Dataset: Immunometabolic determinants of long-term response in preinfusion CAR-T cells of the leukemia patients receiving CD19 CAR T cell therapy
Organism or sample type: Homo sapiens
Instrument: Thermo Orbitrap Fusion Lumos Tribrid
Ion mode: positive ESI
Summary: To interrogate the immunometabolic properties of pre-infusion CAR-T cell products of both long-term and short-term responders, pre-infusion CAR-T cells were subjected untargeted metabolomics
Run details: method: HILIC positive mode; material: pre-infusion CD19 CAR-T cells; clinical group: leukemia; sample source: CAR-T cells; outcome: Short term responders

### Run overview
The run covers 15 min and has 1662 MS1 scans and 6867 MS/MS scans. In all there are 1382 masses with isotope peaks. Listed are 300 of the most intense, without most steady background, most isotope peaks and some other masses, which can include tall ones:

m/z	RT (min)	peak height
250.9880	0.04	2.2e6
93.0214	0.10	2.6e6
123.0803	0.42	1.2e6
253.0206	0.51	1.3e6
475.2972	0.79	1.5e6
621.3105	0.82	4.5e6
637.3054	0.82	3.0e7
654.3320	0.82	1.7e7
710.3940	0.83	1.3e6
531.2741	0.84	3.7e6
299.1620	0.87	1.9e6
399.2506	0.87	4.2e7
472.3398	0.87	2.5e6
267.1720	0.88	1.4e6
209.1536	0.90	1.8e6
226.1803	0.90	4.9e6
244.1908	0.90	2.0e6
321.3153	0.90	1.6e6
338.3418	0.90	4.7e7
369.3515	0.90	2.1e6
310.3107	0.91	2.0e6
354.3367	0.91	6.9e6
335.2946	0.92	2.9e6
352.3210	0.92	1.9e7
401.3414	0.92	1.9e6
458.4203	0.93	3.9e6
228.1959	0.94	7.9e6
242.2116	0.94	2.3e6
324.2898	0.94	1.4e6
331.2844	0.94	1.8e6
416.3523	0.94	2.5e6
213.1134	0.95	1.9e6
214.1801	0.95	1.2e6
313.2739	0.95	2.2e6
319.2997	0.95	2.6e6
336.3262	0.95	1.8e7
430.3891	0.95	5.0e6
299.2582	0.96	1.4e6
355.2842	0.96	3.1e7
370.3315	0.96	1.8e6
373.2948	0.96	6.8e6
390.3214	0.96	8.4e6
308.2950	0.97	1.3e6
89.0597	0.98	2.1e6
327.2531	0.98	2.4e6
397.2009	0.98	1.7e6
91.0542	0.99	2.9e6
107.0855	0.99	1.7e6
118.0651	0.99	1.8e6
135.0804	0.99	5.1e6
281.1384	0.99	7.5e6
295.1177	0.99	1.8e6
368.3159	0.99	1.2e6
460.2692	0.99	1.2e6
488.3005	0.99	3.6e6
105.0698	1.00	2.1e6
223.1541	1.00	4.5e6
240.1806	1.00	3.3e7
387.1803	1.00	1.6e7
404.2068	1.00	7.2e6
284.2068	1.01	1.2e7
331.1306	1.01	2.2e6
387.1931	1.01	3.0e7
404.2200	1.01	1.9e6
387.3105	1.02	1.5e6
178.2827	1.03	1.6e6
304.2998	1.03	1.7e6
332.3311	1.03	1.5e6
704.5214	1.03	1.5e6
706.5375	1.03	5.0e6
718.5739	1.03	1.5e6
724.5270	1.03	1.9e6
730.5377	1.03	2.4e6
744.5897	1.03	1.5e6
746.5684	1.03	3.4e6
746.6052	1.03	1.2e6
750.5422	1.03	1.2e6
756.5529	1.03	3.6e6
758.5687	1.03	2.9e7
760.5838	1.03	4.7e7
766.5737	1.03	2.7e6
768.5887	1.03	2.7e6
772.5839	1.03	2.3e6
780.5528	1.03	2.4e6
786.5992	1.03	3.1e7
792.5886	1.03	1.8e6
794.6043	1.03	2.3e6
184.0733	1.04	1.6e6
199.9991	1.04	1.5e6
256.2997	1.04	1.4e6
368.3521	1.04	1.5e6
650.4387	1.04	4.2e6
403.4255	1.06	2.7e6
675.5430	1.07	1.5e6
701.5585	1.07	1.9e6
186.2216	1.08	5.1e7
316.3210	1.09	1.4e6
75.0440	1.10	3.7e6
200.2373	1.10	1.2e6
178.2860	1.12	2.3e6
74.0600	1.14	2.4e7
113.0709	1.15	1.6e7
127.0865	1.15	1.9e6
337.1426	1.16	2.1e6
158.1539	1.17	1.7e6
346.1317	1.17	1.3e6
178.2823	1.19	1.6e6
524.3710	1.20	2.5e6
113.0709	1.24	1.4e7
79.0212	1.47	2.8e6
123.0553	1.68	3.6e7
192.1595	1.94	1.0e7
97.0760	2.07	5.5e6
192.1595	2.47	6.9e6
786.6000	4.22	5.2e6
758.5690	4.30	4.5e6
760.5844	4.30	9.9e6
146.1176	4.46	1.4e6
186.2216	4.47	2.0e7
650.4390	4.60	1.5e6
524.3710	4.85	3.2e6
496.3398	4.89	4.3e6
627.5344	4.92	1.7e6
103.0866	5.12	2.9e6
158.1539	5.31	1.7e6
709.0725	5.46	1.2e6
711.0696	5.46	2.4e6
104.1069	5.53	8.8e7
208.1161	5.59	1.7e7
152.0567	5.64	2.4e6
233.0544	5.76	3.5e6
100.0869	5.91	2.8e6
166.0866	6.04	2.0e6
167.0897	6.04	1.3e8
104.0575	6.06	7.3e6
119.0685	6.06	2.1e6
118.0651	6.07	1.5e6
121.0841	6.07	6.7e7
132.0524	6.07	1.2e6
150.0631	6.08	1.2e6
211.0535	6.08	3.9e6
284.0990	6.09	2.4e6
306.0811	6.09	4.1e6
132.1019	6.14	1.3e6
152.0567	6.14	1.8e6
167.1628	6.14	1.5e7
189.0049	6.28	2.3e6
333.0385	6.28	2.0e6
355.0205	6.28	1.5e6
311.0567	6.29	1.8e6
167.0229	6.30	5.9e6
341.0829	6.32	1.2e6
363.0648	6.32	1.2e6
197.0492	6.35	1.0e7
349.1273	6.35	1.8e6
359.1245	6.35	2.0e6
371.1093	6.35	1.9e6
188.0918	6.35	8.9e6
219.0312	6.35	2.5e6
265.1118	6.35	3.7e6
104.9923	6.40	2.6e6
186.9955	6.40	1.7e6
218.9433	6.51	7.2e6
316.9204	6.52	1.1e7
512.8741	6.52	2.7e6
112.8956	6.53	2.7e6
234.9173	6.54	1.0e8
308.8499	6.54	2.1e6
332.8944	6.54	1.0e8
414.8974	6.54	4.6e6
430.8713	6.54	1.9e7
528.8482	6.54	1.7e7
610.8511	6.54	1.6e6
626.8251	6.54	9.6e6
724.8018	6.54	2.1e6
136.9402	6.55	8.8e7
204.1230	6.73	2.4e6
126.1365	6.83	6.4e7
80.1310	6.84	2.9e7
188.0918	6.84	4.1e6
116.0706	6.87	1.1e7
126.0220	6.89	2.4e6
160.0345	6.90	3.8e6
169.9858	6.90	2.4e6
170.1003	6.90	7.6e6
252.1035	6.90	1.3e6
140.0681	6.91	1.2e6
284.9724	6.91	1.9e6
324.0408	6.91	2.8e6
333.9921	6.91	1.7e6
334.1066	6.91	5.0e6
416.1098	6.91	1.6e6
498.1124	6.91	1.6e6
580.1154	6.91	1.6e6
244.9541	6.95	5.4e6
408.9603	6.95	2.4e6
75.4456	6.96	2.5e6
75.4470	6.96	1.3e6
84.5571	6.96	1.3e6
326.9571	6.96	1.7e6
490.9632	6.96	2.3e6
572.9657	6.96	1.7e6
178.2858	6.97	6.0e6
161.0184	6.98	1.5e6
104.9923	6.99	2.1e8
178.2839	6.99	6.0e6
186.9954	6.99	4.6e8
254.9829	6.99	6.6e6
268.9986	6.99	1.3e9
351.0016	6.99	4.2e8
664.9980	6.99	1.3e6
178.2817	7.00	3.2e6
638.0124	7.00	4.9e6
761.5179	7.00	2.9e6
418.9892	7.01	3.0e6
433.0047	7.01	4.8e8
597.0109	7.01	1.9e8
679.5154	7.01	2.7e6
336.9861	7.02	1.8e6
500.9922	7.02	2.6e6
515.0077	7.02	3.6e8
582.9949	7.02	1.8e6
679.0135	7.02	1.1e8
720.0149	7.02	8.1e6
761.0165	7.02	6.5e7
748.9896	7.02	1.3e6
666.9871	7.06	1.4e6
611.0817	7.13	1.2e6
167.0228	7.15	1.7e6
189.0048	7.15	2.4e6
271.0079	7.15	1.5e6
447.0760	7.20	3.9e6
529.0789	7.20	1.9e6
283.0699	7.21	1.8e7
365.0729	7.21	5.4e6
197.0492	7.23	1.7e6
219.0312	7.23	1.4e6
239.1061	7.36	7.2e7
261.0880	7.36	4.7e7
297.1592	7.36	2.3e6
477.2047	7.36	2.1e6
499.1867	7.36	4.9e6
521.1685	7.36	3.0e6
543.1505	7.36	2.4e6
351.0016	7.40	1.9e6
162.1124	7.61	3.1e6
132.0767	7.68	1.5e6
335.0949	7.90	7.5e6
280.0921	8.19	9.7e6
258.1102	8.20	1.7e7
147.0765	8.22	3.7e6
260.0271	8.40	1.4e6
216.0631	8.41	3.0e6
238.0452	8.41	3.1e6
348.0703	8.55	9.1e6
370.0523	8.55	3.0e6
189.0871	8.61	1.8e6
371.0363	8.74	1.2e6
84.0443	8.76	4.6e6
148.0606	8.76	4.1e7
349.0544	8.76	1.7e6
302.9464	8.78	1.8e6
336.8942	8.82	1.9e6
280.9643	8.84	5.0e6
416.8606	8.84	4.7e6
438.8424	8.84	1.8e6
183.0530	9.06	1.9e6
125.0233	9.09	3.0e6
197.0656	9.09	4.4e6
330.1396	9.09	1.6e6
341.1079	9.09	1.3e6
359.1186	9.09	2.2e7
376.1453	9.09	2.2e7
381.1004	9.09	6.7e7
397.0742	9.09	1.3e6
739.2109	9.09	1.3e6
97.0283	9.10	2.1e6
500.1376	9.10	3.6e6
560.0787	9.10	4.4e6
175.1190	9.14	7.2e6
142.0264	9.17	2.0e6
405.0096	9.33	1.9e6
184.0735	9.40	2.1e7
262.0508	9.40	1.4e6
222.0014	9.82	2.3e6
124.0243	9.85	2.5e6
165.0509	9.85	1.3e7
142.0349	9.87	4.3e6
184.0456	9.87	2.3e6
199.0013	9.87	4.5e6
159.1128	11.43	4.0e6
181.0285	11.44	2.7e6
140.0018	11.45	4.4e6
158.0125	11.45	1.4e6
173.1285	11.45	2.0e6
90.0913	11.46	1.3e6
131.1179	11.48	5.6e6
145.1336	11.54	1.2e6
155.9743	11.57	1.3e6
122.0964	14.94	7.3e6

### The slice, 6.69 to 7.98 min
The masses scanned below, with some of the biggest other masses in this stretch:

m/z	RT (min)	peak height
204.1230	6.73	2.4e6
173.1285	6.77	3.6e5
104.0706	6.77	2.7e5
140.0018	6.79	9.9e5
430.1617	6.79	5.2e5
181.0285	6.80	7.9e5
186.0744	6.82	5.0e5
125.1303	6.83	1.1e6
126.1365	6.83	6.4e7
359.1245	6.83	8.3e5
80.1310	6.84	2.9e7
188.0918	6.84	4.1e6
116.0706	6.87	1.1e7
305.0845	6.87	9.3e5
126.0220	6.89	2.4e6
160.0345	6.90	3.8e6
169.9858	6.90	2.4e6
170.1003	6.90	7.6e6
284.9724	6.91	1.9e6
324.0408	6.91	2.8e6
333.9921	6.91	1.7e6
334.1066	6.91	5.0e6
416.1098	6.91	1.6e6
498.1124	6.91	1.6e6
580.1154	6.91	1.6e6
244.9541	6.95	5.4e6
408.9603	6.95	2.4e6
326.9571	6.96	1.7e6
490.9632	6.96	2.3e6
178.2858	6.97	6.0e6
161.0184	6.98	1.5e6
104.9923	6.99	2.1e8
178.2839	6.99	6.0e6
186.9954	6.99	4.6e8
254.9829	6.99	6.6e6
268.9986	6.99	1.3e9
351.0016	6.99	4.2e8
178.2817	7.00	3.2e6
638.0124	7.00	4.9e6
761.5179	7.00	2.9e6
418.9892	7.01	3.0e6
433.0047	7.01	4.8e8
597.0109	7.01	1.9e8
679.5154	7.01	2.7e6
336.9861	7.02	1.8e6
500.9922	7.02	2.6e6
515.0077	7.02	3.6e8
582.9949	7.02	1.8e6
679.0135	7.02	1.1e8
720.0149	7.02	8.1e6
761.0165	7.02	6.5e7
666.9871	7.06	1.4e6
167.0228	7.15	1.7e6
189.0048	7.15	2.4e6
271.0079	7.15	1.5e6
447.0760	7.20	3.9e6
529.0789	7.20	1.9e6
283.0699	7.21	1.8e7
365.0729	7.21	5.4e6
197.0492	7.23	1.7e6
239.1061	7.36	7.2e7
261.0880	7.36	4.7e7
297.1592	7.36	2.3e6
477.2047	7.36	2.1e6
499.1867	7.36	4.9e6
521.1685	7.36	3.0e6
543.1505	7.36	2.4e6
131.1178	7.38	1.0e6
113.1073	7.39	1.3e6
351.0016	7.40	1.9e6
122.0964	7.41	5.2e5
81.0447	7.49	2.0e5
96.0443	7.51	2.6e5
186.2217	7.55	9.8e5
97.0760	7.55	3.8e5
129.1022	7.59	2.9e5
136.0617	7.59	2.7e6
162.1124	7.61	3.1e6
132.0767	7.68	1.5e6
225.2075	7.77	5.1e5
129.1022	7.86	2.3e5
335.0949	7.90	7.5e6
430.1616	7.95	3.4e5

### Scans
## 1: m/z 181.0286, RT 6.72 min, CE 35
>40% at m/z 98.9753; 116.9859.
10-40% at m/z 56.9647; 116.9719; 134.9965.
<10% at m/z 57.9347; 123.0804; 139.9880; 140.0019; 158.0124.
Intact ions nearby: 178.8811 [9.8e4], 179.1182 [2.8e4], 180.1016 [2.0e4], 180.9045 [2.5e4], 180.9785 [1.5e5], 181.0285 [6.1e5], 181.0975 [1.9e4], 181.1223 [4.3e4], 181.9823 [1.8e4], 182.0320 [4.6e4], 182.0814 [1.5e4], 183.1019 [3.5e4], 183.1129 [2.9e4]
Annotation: Reads as inorganic or metal-containing ion. Confidence 0.80.

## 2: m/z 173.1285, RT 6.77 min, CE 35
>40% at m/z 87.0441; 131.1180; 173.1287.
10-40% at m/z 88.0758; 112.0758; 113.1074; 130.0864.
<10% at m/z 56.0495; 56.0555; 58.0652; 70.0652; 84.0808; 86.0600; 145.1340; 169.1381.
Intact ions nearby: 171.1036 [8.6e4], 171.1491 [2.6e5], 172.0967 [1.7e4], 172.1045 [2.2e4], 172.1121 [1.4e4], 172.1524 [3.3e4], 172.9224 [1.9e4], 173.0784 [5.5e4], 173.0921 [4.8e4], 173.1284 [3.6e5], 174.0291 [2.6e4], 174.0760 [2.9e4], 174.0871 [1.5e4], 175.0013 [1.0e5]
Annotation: [M+H]+ of C8H16N2O2; a weak lead is 1-[4-(2-hydroxyethyl)piperazin-1-yl]ethanone, CC(=O)N1CCN(CCO)CC1 or something close to it. Confidence 0.51.
Candidates for C8H16N2O2 [M+H]+, with the chance of each:
40% 1-[4-(2-hydroxyethyl)piperazin-1-yl]ethanone, CC(=O)N1CCN(CCO)CC1
11% 2-piperazin-1-ylethyl acetate, CC(=O)OCCN1CCNCC1
49% other
Fragment ions:
56.0495: C3H6N+
58.0652: C3H8N+
70.0652: C4H8N+
84.0808: C5H10N+ loss of C3H7NO2
86.0600: C4H8NO+ loss of C4H9NO
87.0441: C4H7O2+ loss of C4H10N2
88.0758: C4H10NO+ loss of C4H7NO
112.0758: C6H10NO+ loss of C2H7NO
113.1074: C6H13N2+ loss of C2H4O2
130.0864: C6H12NO2+ loss of C2H5N
131.1180: C6H15N2O+ loss of C2H2O
145.1340: C7H17N2O+ loss of CO
173.1287: precursor

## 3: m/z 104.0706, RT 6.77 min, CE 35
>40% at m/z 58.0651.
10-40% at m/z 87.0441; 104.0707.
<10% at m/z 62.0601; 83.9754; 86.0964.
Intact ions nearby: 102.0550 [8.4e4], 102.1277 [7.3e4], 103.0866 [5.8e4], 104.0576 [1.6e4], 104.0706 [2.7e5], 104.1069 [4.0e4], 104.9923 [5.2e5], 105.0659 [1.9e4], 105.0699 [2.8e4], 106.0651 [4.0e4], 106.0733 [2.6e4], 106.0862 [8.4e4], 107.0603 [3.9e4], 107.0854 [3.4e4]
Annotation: Likely formula C4H9NO2 ([M+H]+, ion C4H10NO2+). Confidence 0.77.
Fragment ions:
58.0651: C3H8N+ loss of CH2O2
87.0441: C4H7O2+ loss of NH3
104.0707: precursor

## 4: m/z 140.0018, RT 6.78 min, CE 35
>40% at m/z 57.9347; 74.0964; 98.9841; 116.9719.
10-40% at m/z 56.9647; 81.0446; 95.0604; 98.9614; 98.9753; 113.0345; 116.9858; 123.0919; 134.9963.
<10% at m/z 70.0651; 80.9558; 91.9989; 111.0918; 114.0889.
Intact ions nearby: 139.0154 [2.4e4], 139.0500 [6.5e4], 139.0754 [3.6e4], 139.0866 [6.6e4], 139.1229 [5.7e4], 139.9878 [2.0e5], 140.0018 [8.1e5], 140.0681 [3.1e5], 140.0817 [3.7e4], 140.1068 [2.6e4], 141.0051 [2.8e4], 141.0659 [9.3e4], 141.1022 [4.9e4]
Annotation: Reads as inorganic or metal-containing ion. Confidence 0.80.

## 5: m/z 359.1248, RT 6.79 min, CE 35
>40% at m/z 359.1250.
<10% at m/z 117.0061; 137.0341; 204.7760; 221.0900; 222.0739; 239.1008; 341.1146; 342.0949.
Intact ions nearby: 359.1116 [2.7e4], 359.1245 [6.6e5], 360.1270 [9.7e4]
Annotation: Losses from the precursor: H2O to 341.1146. Small ions: 137.0341 C6H5N2O2+. Ranked ion formulas (unconfirmed): C13H24N2NaO6S+ 0.16. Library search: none.

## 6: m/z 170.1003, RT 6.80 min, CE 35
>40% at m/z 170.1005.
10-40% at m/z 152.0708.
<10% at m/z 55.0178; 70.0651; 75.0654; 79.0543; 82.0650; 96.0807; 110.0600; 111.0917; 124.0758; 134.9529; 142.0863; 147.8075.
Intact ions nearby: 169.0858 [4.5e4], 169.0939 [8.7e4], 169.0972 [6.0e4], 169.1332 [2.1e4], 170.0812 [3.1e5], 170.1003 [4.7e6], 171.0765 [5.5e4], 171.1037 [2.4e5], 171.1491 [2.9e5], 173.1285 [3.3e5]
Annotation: Small ions: 96.0807 C6H10N+, 82.0650 C5H8N+, 79.0543 C6H7+, 70.0651 C4H8N+. No confident formula. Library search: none.

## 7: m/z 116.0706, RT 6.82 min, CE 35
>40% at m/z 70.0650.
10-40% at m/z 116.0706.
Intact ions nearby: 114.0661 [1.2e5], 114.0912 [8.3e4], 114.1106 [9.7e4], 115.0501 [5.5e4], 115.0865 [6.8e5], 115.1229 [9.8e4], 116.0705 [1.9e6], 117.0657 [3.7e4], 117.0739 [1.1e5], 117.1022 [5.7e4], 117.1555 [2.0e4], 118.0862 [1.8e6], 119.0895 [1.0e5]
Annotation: Likely formula C5H9NO2 ([M+H]+, ion C5H10NO2+). This scan alone may not settle the call. Confidence 0.80.
Candidates for C5H9NO2 [M+H]+, with the chance of each:
29% Proline, O=C(O)C1CCCN1
71% other
Fragment ions:
70.0650: C4H8N+ loss of CH2O2
116.0706: precursor

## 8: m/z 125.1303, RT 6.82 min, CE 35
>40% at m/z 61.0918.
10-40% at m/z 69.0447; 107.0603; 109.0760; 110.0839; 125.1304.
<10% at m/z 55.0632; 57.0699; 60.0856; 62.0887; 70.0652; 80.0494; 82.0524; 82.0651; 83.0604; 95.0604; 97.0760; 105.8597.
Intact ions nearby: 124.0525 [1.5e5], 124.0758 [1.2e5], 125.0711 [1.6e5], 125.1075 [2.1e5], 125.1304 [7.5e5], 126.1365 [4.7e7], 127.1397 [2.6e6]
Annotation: No confident formula. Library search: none.

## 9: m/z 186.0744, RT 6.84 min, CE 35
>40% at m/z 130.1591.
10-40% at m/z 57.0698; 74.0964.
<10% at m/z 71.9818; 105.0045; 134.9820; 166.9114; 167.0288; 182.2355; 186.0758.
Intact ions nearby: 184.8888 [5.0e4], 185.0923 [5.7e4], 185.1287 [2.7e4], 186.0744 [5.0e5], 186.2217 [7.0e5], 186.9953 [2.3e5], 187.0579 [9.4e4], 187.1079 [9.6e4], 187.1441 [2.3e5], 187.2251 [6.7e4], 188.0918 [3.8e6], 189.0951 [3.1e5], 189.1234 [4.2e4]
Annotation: Small ions: 74.0964 C4H12N+, 57.0698 C4H9+. No confident formula. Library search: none. The spectrum may be mixed.

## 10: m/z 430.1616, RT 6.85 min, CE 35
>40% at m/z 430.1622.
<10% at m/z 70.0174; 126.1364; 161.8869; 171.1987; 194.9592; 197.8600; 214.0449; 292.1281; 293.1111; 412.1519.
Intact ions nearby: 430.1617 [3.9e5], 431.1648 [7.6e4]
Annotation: Losses from the precursor: H2O to 412.1519. Ranked ion formulas (unconfirmed): C16H29N3NaO7S+ 0.71; C22H28N3O2S2+ 0.28. Top candidate: [M+Na]+ of C16H29N3O7S. Assuming C16H29N3NaO7S+: assigned ions: 412.1519 C16H27N3NaO6S+, 293.1111 C12H18N2NaO5+, 194.9592 C4H3O7S+. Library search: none.

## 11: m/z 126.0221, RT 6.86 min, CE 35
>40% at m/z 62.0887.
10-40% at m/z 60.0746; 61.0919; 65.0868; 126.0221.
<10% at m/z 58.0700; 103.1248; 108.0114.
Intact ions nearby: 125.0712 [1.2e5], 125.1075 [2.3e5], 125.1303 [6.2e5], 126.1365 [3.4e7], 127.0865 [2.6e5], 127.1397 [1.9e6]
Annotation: Composition C2H8NO3S+; not identified further. Much of the strong signal is not assigned to this ion. The spectrum may be mixed.

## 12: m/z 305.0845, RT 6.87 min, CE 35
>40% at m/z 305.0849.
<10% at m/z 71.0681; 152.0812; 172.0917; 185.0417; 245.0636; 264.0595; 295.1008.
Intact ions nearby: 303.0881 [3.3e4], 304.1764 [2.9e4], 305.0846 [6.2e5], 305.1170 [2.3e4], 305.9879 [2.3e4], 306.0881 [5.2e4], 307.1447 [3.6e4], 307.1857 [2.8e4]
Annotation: Ion formula probably C10H18NaO9+. Confidence 0.65.
Fragment ions:
185.0417: C6H10NaO5+
245.0636: C8H14NaO7+ loss of C2H4O2
305.0849: precursor

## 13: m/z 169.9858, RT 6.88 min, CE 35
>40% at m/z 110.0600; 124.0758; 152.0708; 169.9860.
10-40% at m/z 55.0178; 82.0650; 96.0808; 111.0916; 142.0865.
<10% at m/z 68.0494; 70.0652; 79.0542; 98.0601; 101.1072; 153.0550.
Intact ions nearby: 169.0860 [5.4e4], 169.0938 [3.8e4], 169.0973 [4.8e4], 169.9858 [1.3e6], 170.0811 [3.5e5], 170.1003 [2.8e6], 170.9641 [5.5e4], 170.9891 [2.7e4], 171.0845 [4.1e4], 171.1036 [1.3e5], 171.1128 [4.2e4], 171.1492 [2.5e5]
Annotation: No confident formula. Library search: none. The spectrum may be mixed.

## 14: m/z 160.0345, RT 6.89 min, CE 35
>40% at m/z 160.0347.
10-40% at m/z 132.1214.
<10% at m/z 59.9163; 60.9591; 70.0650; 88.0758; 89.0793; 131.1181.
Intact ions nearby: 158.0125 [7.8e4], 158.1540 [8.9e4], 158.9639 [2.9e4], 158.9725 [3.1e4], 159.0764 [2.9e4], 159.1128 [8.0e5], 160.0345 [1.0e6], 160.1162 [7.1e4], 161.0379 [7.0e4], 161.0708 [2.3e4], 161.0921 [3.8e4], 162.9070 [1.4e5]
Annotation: No confident formula. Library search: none.

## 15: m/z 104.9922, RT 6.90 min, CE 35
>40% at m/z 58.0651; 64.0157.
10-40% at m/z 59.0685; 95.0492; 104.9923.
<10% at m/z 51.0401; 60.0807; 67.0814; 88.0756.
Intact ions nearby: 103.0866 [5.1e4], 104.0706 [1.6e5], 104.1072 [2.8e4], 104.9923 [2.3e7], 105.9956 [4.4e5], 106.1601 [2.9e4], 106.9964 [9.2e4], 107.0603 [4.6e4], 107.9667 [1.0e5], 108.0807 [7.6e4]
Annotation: No confident formula. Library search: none.

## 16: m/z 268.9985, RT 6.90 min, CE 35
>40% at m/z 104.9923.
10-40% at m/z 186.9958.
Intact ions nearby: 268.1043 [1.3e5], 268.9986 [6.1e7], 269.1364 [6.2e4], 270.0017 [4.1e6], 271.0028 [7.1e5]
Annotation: Reads as salt cluster ion (C6H9O6Na4+). Confidence 0.97.

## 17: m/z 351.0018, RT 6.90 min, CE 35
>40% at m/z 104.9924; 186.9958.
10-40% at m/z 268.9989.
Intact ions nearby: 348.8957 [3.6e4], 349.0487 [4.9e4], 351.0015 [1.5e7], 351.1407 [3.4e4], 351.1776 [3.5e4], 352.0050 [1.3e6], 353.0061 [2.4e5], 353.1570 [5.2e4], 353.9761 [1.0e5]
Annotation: Reads as salt cluster ion (C8H12O8Na5+). Confidence 0.97.

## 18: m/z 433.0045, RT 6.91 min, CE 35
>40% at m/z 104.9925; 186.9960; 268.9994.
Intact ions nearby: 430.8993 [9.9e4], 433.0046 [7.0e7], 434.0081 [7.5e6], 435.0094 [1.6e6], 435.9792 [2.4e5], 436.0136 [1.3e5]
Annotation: Reads as salt cluster ion (C10H15O10Na6+). Confidence 0.87.

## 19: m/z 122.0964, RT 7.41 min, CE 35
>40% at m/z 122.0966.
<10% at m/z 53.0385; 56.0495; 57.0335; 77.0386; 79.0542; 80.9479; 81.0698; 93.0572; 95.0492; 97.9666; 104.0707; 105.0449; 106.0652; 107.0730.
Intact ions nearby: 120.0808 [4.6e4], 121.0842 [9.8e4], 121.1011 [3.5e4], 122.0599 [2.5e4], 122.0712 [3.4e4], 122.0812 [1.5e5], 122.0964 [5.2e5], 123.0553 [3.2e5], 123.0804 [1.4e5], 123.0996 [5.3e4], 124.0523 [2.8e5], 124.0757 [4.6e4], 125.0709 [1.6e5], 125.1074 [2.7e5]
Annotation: Likely formula C8H11N ([M+H]+, ion C8H12N+). Confidence 0.97.
Candidates for C8H11N [M+H]+, with the chance of each:
41% 2,4,6-Trimethylpyridine, Cc1cc(C)nc(C)c1
6% 2,3,6-trimethylpyridine, Cc1ccc(C)c(C)n1
53% other
Fragment ions:
53.0385: C4H5+ loss of C4H7N
56.0495: C3H6N+ loss of C5H6
77.0386: C6H5+ loss of C2H7N
79.0542: C6H7+ loss of C2H5N
81.0698: C6H9+ loss of C2H3N
93.0572: C6H7N+•
106.0652: C7H8N+ loss of CH4
107.0730: C7H9N+•
122.0966: precursor

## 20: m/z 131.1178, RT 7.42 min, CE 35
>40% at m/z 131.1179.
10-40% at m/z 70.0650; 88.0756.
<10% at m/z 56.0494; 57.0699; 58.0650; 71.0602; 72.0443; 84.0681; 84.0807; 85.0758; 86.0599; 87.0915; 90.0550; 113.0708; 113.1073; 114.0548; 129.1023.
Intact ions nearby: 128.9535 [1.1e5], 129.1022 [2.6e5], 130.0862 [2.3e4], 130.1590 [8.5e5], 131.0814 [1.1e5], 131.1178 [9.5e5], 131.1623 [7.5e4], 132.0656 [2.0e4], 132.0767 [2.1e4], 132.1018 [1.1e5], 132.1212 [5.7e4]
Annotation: Tentative: 1-Piperazineethanol (C6H14N2O, [M+H]+), C1CNCCN1CCO, or a close isomer.
Fragment ions:
56.0494: C3H6N+ loss of C3H9NO
58.0650: C3H8N+ loss of C3H7NO
70.0650: C4H8N+ loss of C2H7NO
84.0807: C5H10N+ loss of CH5NO
88.0756: C4H10NO+ loss of C2H5N
113.1073: C6H13N2+ loss of H2O
131.1179: precursor

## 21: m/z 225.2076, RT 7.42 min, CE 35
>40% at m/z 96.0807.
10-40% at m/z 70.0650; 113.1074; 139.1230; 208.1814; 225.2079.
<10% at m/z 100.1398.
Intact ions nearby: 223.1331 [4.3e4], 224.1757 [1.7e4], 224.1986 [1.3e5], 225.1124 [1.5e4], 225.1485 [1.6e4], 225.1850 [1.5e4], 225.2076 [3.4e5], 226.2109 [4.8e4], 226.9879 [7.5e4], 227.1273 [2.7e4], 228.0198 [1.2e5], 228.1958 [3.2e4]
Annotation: Likely formula C12H24N4 ([M+H]+, ion C12H25N4+). Confidence 0.93.
Candidates for C12H24N4 [M+H]+, with the chance of each:
14% CC1CC2NC(C)NC3NC(C)CC(N1)C23
10% 5,12-dimethyl-1,4,8,11-tetrazacyclotetradeca-4,11-diene, CC1=NCCNCCC(C)=NCCNCC1
4% CC1CC2NC(C)CC3NC(C)CC(N1)N32
72% other
Fragment ions:
70.0650: C4H8N+
96.0807: C6H10N+
113.1074: C6H13N2+
139.1230: C8H15N2+ loss of C4H10N2
208.1814: C12H22N3+ loss of NH3
225.2079: precursor

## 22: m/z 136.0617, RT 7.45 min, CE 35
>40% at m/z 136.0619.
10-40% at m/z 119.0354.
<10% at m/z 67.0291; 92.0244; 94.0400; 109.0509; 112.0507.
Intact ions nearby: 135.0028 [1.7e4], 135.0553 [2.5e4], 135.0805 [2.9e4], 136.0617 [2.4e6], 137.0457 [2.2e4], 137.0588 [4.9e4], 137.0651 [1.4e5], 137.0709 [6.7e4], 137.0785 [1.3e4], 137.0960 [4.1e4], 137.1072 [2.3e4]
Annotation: [M+H]+ of Adenine (C5H5N5); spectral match. c12nc[nH]c1ncnc2N No standard was run, so an isomer is possible.
Fragment ions:
67.0291: C3H3N2+ loss of C2H3N3
92.0244: C4H2N3+ loss of CH4N2
94.0400: C4H4N3+ loss of CH2N2
109.0509: C4H5N4+ loss of HCN
119.0354: C5H3N4+ loss of NH3
136.0619: precursor

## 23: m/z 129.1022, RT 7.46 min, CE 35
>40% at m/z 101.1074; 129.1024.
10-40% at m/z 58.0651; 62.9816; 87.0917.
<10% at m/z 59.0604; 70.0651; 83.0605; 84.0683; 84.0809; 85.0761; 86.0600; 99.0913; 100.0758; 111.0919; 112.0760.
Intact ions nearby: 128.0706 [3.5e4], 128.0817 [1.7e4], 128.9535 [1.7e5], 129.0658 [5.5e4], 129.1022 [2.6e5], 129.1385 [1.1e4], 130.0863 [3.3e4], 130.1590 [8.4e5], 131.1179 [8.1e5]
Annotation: Likely formula C6H12N2O ([M+H]+, ion C6H13N2O+). Confidence 0.98.
Candidates for C6H12N2O [M+H]+, with the chance of each:
35% 4-methylpiperazine-1-carbaldehyde, CN1CCN(C=O)CC1
4% 1-Acetylpiperazine, CC(=O)N1CCNCC1
61% other
Fragment ions:
58.0651: C3H8N+ loss of C3H5NO
59.0604: C2H7N2+ loss of C4H6O
70.0651: C4H8N+ loss of C2H5NO
83.0605: C4H7N2+ loss of C2H6O
85.0761: C4H9N2+ loss of C2H4O
86.0600: C4H8NO+ loss of C2H5N
87.0917: C4H11N2+ loss of C2H2O
99.0913: C5H11N2+ loss of CH2O
100.0758: C5H10NO+ loss of CH3N
101.1074: C5H13N2+ loss of CO
111.0919: C6H11N2+ loss of H2O
112.0760: C6H10NO+ loss of NH3
129.1024: precursor

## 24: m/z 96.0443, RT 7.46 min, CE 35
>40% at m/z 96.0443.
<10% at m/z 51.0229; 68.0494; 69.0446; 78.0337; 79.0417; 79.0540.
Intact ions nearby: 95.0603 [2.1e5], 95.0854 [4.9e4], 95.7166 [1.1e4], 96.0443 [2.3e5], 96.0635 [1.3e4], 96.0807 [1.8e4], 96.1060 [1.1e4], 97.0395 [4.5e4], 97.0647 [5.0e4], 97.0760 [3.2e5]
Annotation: Composition C5H6NO+; not identified further. May be an in-source fragment. Confidence 1.00.
Fragment ions:
51.0229: C4H3+ loss of CH3NO
68.0494: C4H6N+ loss of CO
78.0337: C5H4N+ loss of H2O
79.0417: C5H5N+•
96.0443: precursor

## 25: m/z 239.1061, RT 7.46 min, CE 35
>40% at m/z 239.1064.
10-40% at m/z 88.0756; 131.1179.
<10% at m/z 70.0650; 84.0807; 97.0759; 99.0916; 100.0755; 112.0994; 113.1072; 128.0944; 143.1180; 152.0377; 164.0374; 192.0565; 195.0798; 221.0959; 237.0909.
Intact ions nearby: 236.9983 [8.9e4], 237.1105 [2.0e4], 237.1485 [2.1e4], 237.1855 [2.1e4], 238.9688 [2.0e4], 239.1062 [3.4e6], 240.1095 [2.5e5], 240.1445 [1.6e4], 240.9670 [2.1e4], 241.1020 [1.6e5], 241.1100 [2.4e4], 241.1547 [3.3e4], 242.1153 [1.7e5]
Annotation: [M+H]+, C8H18N2O4S, OCCN1CCN(CCS(=O)(=O)O)CC1, 4-(2-Hydroxyethyl)-1-piperazineethanesulfonic acid [level 2].
Fragment ions:
70.0650: C4H8N+
84.0807: C5H10N+
88.0756: C4H10NO+
97.0759: C5H9N2+
99.0916: C5H11N2+
100.0755: C5H10NO+
131.1179: C6H15N2O+ from *N1CCN(CCO)CC1
143.1180: C7H15N2O+ from *CN1CCN(CCO)CC1
152.0377: C4H10NO3S+ loss of C4H9NO
164.0374: C5H10NO3S+ loss of C3H9NO
195.0798: C6H15N2O3S+ loss of C2H4O
221.0959: C8H17N2O3S+ loss of H2O
239.1064: precursor

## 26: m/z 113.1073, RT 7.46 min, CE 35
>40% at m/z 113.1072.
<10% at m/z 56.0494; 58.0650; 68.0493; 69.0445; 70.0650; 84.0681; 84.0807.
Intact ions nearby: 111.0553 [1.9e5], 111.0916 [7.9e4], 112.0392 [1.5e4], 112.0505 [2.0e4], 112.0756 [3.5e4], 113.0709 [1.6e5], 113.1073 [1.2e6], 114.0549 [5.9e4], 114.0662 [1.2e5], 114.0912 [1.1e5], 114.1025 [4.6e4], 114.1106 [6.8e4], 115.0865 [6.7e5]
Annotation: Neutral formula C6H12N2 ([M+H]+); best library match 1,4-Diazabicyclo[2.2.2]octane, SMILES C1CN2CCN1CC2. Regioisomers cannot be ruled out by MS2.
Fragment ions:
56.0494: C3H6N+ loss of C3H7N
58.0650: C3H8N+ loss of C3H5N
70.0650: C4H8N+ loss of C2H5N
84.0807: C5H10N+ loss of CH3N
113.1072: precursor

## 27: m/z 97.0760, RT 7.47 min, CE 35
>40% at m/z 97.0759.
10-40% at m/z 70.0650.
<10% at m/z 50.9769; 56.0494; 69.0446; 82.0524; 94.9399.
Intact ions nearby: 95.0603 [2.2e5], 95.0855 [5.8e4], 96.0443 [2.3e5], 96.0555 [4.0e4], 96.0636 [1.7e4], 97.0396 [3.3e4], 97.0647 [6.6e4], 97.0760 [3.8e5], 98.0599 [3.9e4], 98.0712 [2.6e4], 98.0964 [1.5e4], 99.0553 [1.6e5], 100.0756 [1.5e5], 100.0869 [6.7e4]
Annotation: Composition C5H9N2+; not identified further. Confidence 1.00.
Fragment ions:
56.0494: C3H6N+ loss of C2H3N
69.0446: C3H5N2+ loss of C2H4
70.0650: C4H8N+ loss of HCN
97.0759: precursor

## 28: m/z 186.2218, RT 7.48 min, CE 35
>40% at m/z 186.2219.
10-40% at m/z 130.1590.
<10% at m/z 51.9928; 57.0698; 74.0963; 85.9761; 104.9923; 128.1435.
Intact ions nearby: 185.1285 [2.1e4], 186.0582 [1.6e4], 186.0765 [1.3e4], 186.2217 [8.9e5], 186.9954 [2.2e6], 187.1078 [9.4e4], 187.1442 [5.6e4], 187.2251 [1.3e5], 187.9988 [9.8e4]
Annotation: Composition C12H28N+; not identified further. Confidence 1.00.
Fragment ions:
57.0698: C4H9+
74.0963: C4H12N+
128.1435: C8H18N+ loss of C4H10
130.1590: C8H20N+ loss of C4H8
186.2219: precursor

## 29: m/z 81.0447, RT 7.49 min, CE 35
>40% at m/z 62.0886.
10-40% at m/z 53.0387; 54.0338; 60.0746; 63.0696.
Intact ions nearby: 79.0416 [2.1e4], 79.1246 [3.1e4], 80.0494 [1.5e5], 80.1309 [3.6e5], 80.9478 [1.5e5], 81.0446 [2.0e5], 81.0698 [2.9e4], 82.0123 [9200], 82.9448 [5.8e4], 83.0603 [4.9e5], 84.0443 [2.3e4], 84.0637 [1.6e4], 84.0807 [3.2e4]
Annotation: Ion formula probably C4H5N2+. Much of the strong signal is not assigned to this ion.

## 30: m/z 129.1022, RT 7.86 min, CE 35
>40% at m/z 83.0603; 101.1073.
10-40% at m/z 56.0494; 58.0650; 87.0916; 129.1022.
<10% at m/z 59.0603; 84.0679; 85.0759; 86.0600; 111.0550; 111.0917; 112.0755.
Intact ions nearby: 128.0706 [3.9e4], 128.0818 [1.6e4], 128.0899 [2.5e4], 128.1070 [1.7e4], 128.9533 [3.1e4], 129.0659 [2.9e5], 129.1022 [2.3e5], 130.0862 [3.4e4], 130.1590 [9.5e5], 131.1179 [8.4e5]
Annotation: Likely formula C6H12N2O ([M+H]+, ion C6H13N2O+). Confidence 0.84. The spectrum may be mixed.
Fragment ions:
56.0494: C3H6N+ loss of C3H7NO
58.0650: C3H8N+ loss of C3H5NO
59.0603: C2H7N2+ loss of C4H6O
83.0603: C4H7N2+ loss of C2H6O
87.0916: C4H11N2+ loss of C2H2O
101.1073: C5H13N2+ loss of CO
111.0917: C6H11N2+ loss of H2O
129.1022: precursor

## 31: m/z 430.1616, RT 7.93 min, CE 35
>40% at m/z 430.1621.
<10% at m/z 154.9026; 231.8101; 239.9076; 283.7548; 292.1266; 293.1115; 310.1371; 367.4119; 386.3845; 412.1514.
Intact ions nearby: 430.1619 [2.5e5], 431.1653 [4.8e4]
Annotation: Losses from the precursor: H2O to 412.1514. Ranked ion formulas (unconfirmed): C16H29N3NaO7S+ 0.72; C22H28N3O2S2+ 0.28. Top candidate: [M+Na]+ of C16H29N3O7S. Assuming C16H29N3NaO7S+: assigned ions: 412.1514 C16H27N3NaO6S+, 310.1371 C12H21N3NaO5+, 293.1115 C12H18N2NaO5+, 292.1266 C12H19N3NaO4+. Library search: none.

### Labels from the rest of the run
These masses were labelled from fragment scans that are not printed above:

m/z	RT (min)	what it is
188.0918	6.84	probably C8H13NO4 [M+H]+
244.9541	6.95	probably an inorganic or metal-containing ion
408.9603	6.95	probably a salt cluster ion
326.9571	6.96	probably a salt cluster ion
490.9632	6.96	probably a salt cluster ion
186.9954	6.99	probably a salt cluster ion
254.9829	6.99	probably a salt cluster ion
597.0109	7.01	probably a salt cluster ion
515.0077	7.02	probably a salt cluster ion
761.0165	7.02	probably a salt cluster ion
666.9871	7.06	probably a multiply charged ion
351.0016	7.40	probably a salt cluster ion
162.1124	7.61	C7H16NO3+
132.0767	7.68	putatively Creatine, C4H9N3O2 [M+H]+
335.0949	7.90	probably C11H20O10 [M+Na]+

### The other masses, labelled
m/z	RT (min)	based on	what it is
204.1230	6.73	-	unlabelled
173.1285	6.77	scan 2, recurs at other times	tentatively 1-[4-(2-hydroxyethyl)piperazin-1-yl]ethanone or an isomer, C8H16N2O2 [M+H]+ (perhaps background, or a peak's tail)
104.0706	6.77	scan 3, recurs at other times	probably C4H9NO2 [M+H]+ (perhaps background, or a peak's tail)
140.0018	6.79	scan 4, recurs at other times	probably an inorganic or metal-containing ion (perhaps background, or a peak's tail)
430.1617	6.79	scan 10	unlabelled
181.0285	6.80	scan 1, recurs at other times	probably an inorganic or metal-containing ion (perhaps background, or a peak's tail)
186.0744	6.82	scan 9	unlabelled
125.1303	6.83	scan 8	unlabelled
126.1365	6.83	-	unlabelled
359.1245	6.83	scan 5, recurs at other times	unlabelled (perhaps background, or a peak's tail)
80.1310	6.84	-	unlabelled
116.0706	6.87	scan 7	probably C5H9NO2 [M+H]+
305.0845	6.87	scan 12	tentatively C10H18NaO9+
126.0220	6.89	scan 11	probably C2H8NO3S+ (the spectrum may be mixed)
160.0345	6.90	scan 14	unlabelled
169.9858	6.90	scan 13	unlabelled
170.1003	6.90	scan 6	unlabelled
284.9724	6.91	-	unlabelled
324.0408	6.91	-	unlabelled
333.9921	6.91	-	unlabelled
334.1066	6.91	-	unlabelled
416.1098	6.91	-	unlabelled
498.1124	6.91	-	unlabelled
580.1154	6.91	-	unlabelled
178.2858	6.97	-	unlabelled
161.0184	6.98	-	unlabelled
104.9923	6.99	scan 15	unlabelled
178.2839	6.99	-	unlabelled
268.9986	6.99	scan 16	probably a salt cluster ion
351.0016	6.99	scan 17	probably a salt cluster ion
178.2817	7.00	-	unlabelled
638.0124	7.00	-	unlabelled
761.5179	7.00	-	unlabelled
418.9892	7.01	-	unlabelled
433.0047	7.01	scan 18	probably a salt cluster ion
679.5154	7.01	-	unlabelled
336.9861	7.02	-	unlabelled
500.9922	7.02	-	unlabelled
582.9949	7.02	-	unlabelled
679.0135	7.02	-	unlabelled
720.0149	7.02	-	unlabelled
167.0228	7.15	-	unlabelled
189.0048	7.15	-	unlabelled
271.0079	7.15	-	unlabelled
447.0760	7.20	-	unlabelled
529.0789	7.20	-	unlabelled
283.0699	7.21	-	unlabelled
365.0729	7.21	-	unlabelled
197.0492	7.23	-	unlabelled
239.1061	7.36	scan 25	putatively 4-(2-Hydroxyethyl)-1-piperazineethanesulfonic acid, C8H18N2O4S [M+H]+, usually a lab contaminant
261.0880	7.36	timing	probably [M+Na]+ of the molecule that gives 239.1061 (C8H18N2O4S), usually a lab contaminant
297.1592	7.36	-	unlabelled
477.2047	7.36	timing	probably [2M+H]+ of the molecule that gives 239.1061 (C8H18N2O4S), usually a lab contaminant
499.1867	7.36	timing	probably [2M+Na]+ of the molecule that gives 239.1061 (C8H18N2O4S), usually a lab contaminant
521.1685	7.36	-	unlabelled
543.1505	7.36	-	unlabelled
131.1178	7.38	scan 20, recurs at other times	tentatively 1-Piperazineethanol or an isomer, C6H14N2O [M+H]+, usually a lab contaminant (perhaps background, or a peak's tail)
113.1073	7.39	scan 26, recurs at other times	putatively 1,4-Diazabicyclo[2.2.2]octane, C6H12N2 [M+H]+, usually a lab contaminant (perhaps background, or a peak's tail)
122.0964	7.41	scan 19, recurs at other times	probably C8H11N [M+H]+ (perhaps background, or a peak's tail)
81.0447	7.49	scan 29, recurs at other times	tentatively C4H5N2+ (the spectrum may be mixed) (perhaps background, or a peak's tail)
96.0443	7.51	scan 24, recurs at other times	C5H6NO+ (perhaps background, or a peak's tail)
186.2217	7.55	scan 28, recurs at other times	C12H28N+ (perhaps background, or a peak's tail)
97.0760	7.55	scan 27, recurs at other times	C5H9N2+ (perhaps background, or a peak's tail)
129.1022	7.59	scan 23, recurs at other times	probably C6H12N2O [M+H]+ (perhaps background, or a peak's tail)
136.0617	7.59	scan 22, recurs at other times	putatively Adenine, C5H5N5 [M+H]+ (perhaps background, or a peak's tail)
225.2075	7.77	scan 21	probably C12H24N4 [M+H]+
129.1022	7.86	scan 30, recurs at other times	probably C6H12N2O [M+H]+ (the spectrum may be mixed) (perhaps background, or a peak's tail)
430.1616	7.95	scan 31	unlabelled

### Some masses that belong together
- At 7.36 min, 4 masses probably come from one molecule, putatively 4-(2-Hydroxyethyl)-1-piperazineethanesulfonic acid (C8H18N2O4S), usually a lab contaminant: 239.1061 [M+H]+, 261.0880 [M+Na]+, 477.2047 [2M+H]+ and 499.1867 [2M+Na]+.